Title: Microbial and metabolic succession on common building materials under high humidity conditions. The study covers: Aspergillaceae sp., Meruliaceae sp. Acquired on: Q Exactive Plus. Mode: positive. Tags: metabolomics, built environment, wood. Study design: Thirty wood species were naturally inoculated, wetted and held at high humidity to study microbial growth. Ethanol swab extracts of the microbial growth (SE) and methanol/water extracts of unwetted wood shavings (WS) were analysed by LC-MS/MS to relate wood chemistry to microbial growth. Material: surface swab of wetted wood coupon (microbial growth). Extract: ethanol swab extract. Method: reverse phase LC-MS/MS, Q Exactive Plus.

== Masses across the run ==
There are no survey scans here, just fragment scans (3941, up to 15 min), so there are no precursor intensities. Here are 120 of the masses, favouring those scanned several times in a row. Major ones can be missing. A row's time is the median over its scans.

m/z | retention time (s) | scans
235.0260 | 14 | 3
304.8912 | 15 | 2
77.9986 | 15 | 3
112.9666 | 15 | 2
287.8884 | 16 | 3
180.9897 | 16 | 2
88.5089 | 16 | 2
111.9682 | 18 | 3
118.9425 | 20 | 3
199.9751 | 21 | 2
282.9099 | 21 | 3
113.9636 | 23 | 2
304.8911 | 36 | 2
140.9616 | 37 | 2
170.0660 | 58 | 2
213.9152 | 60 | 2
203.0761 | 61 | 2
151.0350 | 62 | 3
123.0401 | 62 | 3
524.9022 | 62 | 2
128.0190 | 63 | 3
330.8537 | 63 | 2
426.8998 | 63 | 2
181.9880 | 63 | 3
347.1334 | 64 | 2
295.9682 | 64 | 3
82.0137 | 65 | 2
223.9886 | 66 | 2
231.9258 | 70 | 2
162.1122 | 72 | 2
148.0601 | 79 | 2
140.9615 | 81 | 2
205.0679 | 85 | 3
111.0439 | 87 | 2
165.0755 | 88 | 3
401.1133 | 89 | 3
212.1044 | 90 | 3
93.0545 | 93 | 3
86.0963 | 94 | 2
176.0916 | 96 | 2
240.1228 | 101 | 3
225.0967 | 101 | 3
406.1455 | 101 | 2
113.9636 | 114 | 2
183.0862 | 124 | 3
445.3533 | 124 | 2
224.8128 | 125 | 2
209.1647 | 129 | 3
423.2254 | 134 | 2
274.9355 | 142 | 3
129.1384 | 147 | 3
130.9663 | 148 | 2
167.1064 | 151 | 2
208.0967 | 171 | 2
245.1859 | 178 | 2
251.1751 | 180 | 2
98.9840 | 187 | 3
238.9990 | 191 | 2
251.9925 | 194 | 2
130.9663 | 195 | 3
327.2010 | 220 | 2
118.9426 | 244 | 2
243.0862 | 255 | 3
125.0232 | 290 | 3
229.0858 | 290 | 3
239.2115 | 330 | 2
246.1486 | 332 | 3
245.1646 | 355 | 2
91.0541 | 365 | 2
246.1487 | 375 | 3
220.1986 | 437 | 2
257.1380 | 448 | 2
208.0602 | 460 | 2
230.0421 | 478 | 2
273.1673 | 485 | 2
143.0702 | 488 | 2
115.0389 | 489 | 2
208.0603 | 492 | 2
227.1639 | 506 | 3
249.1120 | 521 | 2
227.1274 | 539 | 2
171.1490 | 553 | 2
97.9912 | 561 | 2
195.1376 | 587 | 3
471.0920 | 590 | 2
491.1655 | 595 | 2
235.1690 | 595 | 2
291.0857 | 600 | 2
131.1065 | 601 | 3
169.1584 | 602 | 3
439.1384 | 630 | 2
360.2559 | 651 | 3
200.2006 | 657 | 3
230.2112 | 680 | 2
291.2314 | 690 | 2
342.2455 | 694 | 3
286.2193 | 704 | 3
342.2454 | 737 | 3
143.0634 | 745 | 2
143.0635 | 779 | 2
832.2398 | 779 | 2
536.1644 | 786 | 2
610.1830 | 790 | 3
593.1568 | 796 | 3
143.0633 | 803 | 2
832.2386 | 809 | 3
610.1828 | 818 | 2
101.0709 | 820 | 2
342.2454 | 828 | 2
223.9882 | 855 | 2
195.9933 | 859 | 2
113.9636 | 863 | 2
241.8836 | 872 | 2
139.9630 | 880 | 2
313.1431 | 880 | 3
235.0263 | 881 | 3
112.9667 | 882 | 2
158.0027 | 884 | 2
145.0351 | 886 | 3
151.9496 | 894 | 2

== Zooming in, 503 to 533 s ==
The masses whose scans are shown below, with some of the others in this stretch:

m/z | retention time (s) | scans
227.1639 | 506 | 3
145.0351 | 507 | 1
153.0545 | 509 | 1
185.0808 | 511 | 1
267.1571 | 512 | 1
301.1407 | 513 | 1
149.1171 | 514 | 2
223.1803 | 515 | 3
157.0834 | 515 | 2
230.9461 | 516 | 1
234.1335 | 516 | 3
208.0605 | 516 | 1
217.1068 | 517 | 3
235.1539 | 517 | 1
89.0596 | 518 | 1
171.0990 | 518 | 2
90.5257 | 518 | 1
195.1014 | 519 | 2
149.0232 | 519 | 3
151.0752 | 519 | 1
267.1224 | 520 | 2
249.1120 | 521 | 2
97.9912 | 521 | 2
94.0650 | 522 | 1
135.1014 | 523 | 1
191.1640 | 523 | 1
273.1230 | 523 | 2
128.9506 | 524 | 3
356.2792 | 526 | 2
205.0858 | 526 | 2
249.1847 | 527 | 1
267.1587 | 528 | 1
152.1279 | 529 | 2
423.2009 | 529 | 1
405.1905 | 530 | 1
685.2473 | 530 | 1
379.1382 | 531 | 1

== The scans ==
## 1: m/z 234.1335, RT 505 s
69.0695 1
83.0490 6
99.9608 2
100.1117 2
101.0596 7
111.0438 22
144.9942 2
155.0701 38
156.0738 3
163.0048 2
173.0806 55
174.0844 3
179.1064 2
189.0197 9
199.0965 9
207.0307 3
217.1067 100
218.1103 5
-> The ion is C10H20NO5+. Estimated probability 1.00.
Peaks: 83.0490: C5H7O+; 101.0596: C5H9O2+; 111.0438: C6H7O2+; 155.0701: C8H11O3+; 173.0806: C8H13O4+; 199.0965: C10H15O4+; 217.1067: C10H17O5+

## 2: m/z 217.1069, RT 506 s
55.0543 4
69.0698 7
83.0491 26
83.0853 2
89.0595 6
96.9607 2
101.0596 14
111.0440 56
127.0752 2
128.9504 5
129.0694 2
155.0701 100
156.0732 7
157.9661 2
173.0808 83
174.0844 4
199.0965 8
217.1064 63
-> The ion is C10H17O5+. Estimated probability 0.99.
Peaks: 55.0543: C4H7+; 69.0698: C5H9+; 83.0491: C5H7O+; 89.0595: C4H9O2+; 101.0596: C5H9O2+; 111.0440: C6H7O2+; 155.0701: C8H11O3+; 173.0808: C8H13O4+; 199.0965: C10H15O4+; 217.1064: C10H17O5+ (precursor)

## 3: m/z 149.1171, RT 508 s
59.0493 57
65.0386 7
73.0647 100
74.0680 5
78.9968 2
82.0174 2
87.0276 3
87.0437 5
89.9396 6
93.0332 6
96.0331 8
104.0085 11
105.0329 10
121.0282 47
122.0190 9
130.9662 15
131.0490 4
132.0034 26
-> C7H17O3+; most likely C7H16O3 as [M+H]+. No structure assigned. Estimated probability 0.97.
Peaks: 59.0493: C3H7O+; 65.0386: C5H5+; 73.0647: C4H9O+; 87.0437: C4H7O2+

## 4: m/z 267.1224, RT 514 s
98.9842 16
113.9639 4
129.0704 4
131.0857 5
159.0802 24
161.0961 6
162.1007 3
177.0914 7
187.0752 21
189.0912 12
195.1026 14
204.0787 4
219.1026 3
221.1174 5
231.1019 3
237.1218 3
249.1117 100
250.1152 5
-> C14H19O5+; most likely C14H18O5 as [M+H]+. No structure assigned. Estimated probability 0.93.
Peaks: 131.0857: C10H11+; 159.0802: C11H11O+; 161.0961: C11H13O+; 177.0914: C11H13O2+; 187.0752: C12H11O2+; 189.0912: C12H13O2+; 221.1174: C13H17O3+; 249.1117: C14H17O4+

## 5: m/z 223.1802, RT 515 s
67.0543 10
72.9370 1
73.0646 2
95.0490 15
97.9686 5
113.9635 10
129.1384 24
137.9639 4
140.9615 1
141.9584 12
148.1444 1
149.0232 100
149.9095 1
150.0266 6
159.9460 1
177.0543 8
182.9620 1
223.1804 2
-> Tentative composition C13H23N2O+. The call may need more than this one scan. Some main peaks are unassigned, so the spectrum may be mixed.

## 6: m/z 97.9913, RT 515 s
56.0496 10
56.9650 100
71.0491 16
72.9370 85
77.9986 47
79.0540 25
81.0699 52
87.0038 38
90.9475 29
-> Unassigned.

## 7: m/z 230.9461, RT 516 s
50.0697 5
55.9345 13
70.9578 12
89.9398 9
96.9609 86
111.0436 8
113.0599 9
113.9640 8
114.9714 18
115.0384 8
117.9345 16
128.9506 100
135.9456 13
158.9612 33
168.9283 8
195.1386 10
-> Likely inorganic or metal-containing ion. Estimated probability 0.80.

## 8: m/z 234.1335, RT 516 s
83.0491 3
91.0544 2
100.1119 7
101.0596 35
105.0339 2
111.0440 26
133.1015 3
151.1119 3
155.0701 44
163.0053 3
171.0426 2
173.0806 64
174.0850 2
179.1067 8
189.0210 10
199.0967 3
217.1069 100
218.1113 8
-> The ion is C10H20NO5+. Estimated probability 1.00.
Peaks: 101.0596: C5H9O2+; 111.0440: C6H7O2+; 155.0701: C8H11O3+; 173.0806: C8H13O4+; 217.1069: C10H17O5+

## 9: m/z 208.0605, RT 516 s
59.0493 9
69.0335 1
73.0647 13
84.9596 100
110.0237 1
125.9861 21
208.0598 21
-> The ion is C10H10NO4+. May be an in-source fragment. Some main peaks are unassigned, so the spectrum may be mixed.

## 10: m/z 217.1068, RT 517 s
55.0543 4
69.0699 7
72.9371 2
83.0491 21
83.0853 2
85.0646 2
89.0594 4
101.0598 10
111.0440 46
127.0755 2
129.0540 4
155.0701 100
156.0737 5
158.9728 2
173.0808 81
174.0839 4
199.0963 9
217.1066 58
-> The ion is C10H17O5+. Estimated probability 0.99.
Peaks: 55.0543: C4H7+; 69.0699: C5H9+; 83.0491: C5H7O+; 101.0598: C5H9O2+; 111.0440: C6H7O2+; 129.0540: C6H9O3+; 155.0701: C8H11O3+; 173.0808: C8H13O4+; 199.0963: C10H15O4+; 217.1066: C10H17O5+ (precursor)

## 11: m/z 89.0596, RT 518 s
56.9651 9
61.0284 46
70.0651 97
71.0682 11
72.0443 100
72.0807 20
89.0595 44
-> Losses from the precursor: C2H4 to 61.0284. Small ions: 61.0284 C2H5O2+.

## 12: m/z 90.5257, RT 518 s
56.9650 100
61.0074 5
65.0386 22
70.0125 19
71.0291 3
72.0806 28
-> Unknown.

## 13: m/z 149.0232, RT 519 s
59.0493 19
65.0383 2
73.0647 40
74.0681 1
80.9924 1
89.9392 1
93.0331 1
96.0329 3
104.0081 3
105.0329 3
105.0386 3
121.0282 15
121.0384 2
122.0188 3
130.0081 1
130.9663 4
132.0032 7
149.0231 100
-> Tentative composition C8H5O3+. May be an in-source fragment.

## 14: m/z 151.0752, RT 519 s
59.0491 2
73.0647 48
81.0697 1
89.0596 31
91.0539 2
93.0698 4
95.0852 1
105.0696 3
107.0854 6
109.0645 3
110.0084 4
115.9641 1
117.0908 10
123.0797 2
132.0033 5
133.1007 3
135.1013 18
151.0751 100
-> The ion is C9H11O2+.

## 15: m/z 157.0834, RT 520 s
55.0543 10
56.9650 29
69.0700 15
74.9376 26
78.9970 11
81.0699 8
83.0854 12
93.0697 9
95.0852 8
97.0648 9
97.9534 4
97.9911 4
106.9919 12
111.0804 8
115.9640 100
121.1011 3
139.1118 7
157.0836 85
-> The ion is C6H14NaO3+. Another ion of the same compound would help confirm this. Some main peaks are unassigned, so the spectrum may be mixed.

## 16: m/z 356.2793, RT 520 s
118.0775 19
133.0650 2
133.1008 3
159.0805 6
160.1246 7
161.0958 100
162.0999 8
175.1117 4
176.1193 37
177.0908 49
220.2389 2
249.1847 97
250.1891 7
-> Tentatively 1,4-bis(2-tert-butylperoxypropan-2-yl)benzene, CC(C)(C)OOC(C)(C)c1ccc(C(C)(C)OOC(C)(C)C)cc1 (C20H34O4, [M+NH4]+). Estimated probability 0.57.
Candidates for C20H34O4 [M+NH4]+, with the chance of each: 1,4-bis(2-tert-butylperoxypropan-2-yl)benzene, CC(C)(C)OOC(C)(C)c1ccc(C(C)(C)OOC(C)(C)C)cc1: 0.57; something else: 0.43
Peaks: 118.0775: C9H10+•; 159.0805: C11H11O+; 161.0958: C11H13O+; 176.1193: C12H16O+•; 177.0908: C11H13O2+

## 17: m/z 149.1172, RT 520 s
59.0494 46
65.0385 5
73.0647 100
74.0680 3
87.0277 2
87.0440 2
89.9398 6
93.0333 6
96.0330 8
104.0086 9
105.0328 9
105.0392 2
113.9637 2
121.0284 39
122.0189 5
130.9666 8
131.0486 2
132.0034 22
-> C7H17O3+; most likely C7H16O3 as [M+H]+. No structure assigned. Estimated probability 0.95. Class: Organooxygen compounds.
Candidates for C7H16O3 [M+H]+, with the chance of each: 1-(1-methoxypropan-2-yloxy)propan-2-ol, COCC(C)OCC(C)O: 0.08; 2-(2-methoxypropoxy)propan-1-ol, COC(C)COC(C)CO: 0.03; 1-(2-methoxypropoxy)propan-2-ol, COC(C)COCC(C)O: 0.03; something else: 0.86
Peaks: 59.0494: C3H7O+; 65.0385: C5H5+; 73.0647: C4H9O+

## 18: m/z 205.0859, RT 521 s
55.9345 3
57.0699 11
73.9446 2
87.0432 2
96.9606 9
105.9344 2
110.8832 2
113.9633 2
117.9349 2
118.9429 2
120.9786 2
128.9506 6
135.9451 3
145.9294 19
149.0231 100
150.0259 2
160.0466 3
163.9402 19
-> Tentatively Monobutyl phthalate, CCCCOC(=O)c1ccccc1C(=O)O or a related isomer (C12H14O4, [M+H-H2O]+). Estimated probability 0.67.
Candidates for C12H14O4 [M+H-H2O]+, with the chance of each: Monobutyl phthalate, CCCCOC(=O)c1ccccc1C(=O)O: 0.27; something else: 0.73
Peaks: 57.0699: C4H9+; 149.0231: C8H5O3+

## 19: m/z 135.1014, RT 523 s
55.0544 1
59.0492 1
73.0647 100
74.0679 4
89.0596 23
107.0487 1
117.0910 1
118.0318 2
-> The ion is C6H15O3+. Estimated probability 1.00.
Peaks: 73.0647: C4H9O+; 89.0596: C4H9O2+

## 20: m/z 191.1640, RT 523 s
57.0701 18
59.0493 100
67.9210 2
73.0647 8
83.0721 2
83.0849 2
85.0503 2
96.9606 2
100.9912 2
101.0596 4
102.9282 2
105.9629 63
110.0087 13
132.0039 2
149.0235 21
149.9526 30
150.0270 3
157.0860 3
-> C10H23O3+; most likely C10H22O3 as [M+H]+. No structure assigned. Some main peaks are unassigned, so the spectrum may be mixed.

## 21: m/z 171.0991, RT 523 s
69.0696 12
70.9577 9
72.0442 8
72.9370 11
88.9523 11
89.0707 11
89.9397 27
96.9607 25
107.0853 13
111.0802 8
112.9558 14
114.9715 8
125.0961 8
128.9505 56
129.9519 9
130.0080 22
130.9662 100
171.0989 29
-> The ion is C7H16NaO3+. Another ion of the same compound would help confirm this. Some main peaks are unassigned, so the spectrum may be mixed.

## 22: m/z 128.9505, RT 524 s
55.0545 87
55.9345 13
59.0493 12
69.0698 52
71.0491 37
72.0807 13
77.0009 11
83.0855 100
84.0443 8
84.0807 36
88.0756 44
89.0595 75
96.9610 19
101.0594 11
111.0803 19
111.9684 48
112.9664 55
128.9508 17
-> Not annotated.

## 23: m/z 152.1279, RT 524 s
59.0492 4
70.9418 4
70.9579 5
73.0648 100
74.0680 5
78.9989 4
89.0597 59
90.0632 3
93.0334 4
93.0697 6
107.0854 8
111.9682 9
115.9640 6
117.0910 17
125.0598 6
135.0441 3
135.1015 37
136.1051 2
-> Tentatively 2-(2-Ethoxyethoxy)ethanol, CCOCCOCCO (C6H14O3, [M+NH4]+). Estimated probability 0.54. Class: Organooxygen compounds.
Candidates for C6H14O3 [M+NH4]+, with the chance of each: 2-(2-Ethoxyethoxy)ethanol, CCOCCOCCO: 0.54; something else: 0.46
Peaks: 59.0492: C3H7O+; 73.0648: C4H9O+; 89.0597: C4H9O2+; 117.0910: C6H13O2+; 135.1015: C6H15O3+

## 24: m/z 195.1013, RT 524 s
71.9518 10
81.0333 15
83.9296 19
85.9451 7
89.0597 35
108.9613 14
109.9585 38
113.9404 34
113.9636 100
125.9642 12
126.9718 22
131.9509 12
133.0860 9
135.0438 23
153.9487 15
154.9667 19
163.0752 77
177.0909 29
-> C11H15O3+; most likely C11H14O3 as [M+H]+. No structure assigned. Some main peaks are unassigned, so the spectrum may be mixed.

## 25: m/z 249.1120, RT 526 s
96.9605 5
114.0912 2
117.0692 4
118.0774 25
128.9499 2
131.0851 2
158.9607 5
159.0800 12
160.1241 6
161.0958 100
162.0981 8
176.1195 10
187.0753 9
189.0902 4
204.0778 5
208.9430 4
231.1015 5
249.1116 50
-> This mass peaks at the same time as that of scan 4, and together they fit one molecule, C14H18O5, as [M+H]+ there and [M+H-H2O]+ here. So this ion is probably C14H17O4+.
Peaks: 118.0774: C9H10+•; 159.0800: C11H11O+; 161.0958: C11H13O+; 187.0753: C12H11O2+; 189.0902: C12H13O2+; 231.1015: C14H15O3+; 249.1116: C14H17O4+ (precursor)

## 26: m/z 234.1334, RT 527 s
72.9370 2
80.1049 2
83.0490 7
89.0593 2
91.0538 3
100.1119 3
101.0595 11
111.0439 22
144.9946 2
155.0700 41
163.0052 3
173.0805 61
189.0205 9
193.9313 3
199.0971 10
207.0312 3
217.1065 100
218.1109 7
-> The ion is C10H20NO5+. Estimated probability 1.00.
Peaks: 83.0490: C5H7O+; 101.0595: C5H9O2+; 111.0439: C6H7O2+; 155.0700: C8H11O3+; 173.0805: C8H13O4+; 199.0971: C10H15O4+; 217.1065: C10H17O5+

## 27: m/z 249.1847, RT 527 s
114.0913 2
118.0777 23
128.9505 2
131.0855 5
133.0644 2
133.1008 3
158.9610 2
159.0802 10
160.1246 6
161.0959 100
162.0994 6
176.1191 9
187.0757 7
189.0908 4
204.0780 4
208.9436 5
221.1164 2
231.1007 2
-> The ion is C16H25O2+. May be an in-source fragment. Estimated probability 0.98.
Peaks: 118.0777: C9H10+•; 131.0855: C10H11+; 161.0959: C11H13O+

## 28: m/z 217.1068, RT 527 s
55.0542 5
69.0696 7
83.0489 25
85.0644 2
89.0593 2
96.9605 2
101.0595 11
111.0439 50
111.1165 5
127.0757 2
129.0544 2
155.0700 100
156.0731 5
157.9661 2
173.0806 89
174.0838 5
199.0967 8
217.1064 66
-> The ion is C10H17O5+. Estimated probability 0.99.
Peaks: 55.0542: C4H7+; 69.0696: C5H9+; 83.0489: C5H7O+; 101.0595: C5H9O2+; 111.0439: C6H7O2+; 111.1165: C8H15+; 155.0700: C8H11O3+; 173.0806: C8H13O4+; 199.0967: C10H15O4+; 217.1064: C10H17O5+ (precursor)

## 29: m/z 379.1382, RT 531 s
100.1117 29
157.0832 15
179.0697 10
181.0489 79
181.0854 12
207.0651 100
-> C19H23O8+; most likely C19H22O8 as [M+H]+. No structure assigned. Estimated probability 0.94.
Candidates for C19H22O8 [M+H]+, with the chance of each: COc1cc(C(=O)C(CO)Oc2c(OC)cccc2OC)cc(OC)c1O: 0.10; COc1cc(C(=O)C(CO)c2cc(OC)c(O)c(OC)c2)cc(OC)c1O: 0.09; something else: 0.81
Peaks: 179.0697: C10H11O3+; 181.0489: C9H9O4+; 181.0854: C10H13O3+; 207.0651: C11H11O4+

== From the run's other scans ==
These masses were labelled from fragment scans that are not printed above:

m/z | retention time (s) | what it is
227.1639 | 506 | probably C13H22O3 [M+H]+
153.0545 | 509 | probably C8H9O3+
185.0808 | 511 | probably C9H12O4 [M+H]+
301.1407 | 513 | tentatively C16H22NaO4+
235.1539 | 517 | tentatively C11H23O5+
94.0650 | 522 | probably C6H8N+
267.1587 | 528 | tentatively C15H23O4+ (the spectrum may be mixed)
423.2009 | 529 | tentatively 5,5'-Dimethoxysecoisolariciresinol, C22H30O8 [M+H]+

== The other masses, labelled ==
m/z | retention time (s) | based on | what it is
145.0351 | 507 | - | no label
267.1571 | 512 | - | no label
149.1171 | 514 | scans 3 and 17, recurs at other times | probably C7H16O3 [M+H]+ (perhaps background, or a peak's tail)
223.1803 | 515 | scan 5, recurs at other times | tentatively C13H23N2O+ (the spectrum may be mixed) (perhaps background, or a peak's tail)
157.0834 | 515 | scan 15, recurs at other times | probably C6H14NaO3+ (the spectrum may be mixed) (perhaps background, or a peak's tail)
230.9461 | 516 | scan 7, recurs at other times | probably an inorganic or metal-containing ion (perhaps background, or a peak's tail)
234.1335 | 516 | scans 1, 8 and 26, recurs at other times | C10H20NO5+ (perhaps background, or a peak's tail)
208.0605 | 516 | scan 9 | probably C10H10NO4+ (the spectrum may be mixed)
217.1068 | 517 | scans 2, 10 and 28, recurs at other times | C10H17O5+ (perhaps background, or a peak's tail)
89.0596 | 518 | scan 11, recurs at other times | no label (perhaps background, or a peak's tail)
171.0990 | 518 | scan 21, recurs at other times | probably C7H16NaO3+ (the spectrum may be mixed) (perhaps background, or a peak's tail)
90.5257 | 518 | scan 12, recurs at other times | no label (perhaps background, or a peak's tail)
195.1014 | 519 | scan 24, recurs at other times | probably C11H14O3 [M+H]+ (the spectrum may be mixed) (perhaps background, or a peak's tail)
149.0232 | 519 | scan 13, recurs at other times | tentatively C8H5O3+ (perhaps background, or a peak's tail)
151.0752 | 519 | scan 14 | probably C9H11O2+
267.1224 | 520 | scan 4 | probably C14H18O5 [M+H]+
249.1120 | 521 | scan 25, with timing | probably [M+H-H2O]+ of the molecule that gives 267.1224 (C14H18O5)
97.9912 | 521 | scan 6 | no label
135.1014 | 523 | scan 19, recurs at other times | C6H15O3+ (perhaps background, or a peak's tail)
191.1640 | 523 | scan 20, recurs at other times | probably C10H22O3 [M+H]+ (the spectrum may be mixed) (perhaps background, or a peak's tail)
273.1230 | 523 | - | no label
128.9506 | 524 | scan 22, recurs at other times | no label (perhaps background, or a peak's tail)
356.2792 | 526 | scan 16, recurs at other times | tentatively 1,4-bis(2-tert-butylperoxypropan-2-yl)benzene, C20H34O4 [M+NH4]+, usually a lab contaminant (perhaps background, or a peak's tail)
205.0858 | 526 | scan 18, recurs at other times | tentatively Monobutyl phthalate or an isomer, C12H14O4 [M+H-H2O]+, usually a lab contaminant (perhaps background, or a peak's tail)
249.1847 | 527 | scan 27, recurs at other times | C16H25O2+ (perhaps background, or a peak's tail)
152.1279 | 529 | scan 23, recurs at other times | tentatively 2-(2-Ethoxyethoxy)ethanol, C6H14O3 [M+NH4]+, usually a lab contaminant (perhaps background, or a peak's tail)
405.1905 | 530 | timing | probably [M+H-H2O]+ of the molecule that gives 423.2009 (tentatively 5,5'-Dimethoxysecoisolariciresinol)
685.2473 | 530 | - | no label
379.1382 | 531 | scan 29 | probably C19H22O8 [M+H]+

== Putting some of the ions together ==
- At 520 s, 2 masses probably come from one molecule, C14H18O5: 267.1224 [M+H]+ and 249.1120 [M+H-H2O]+.
- At 529 s, 2 masses probably come from one molecule, tentatively 5,5'-Dimethoxysecoisolariciresinol (C22H30O8): 423.2009 [M+H]+ and 405.1905 [M+H-H2O]+.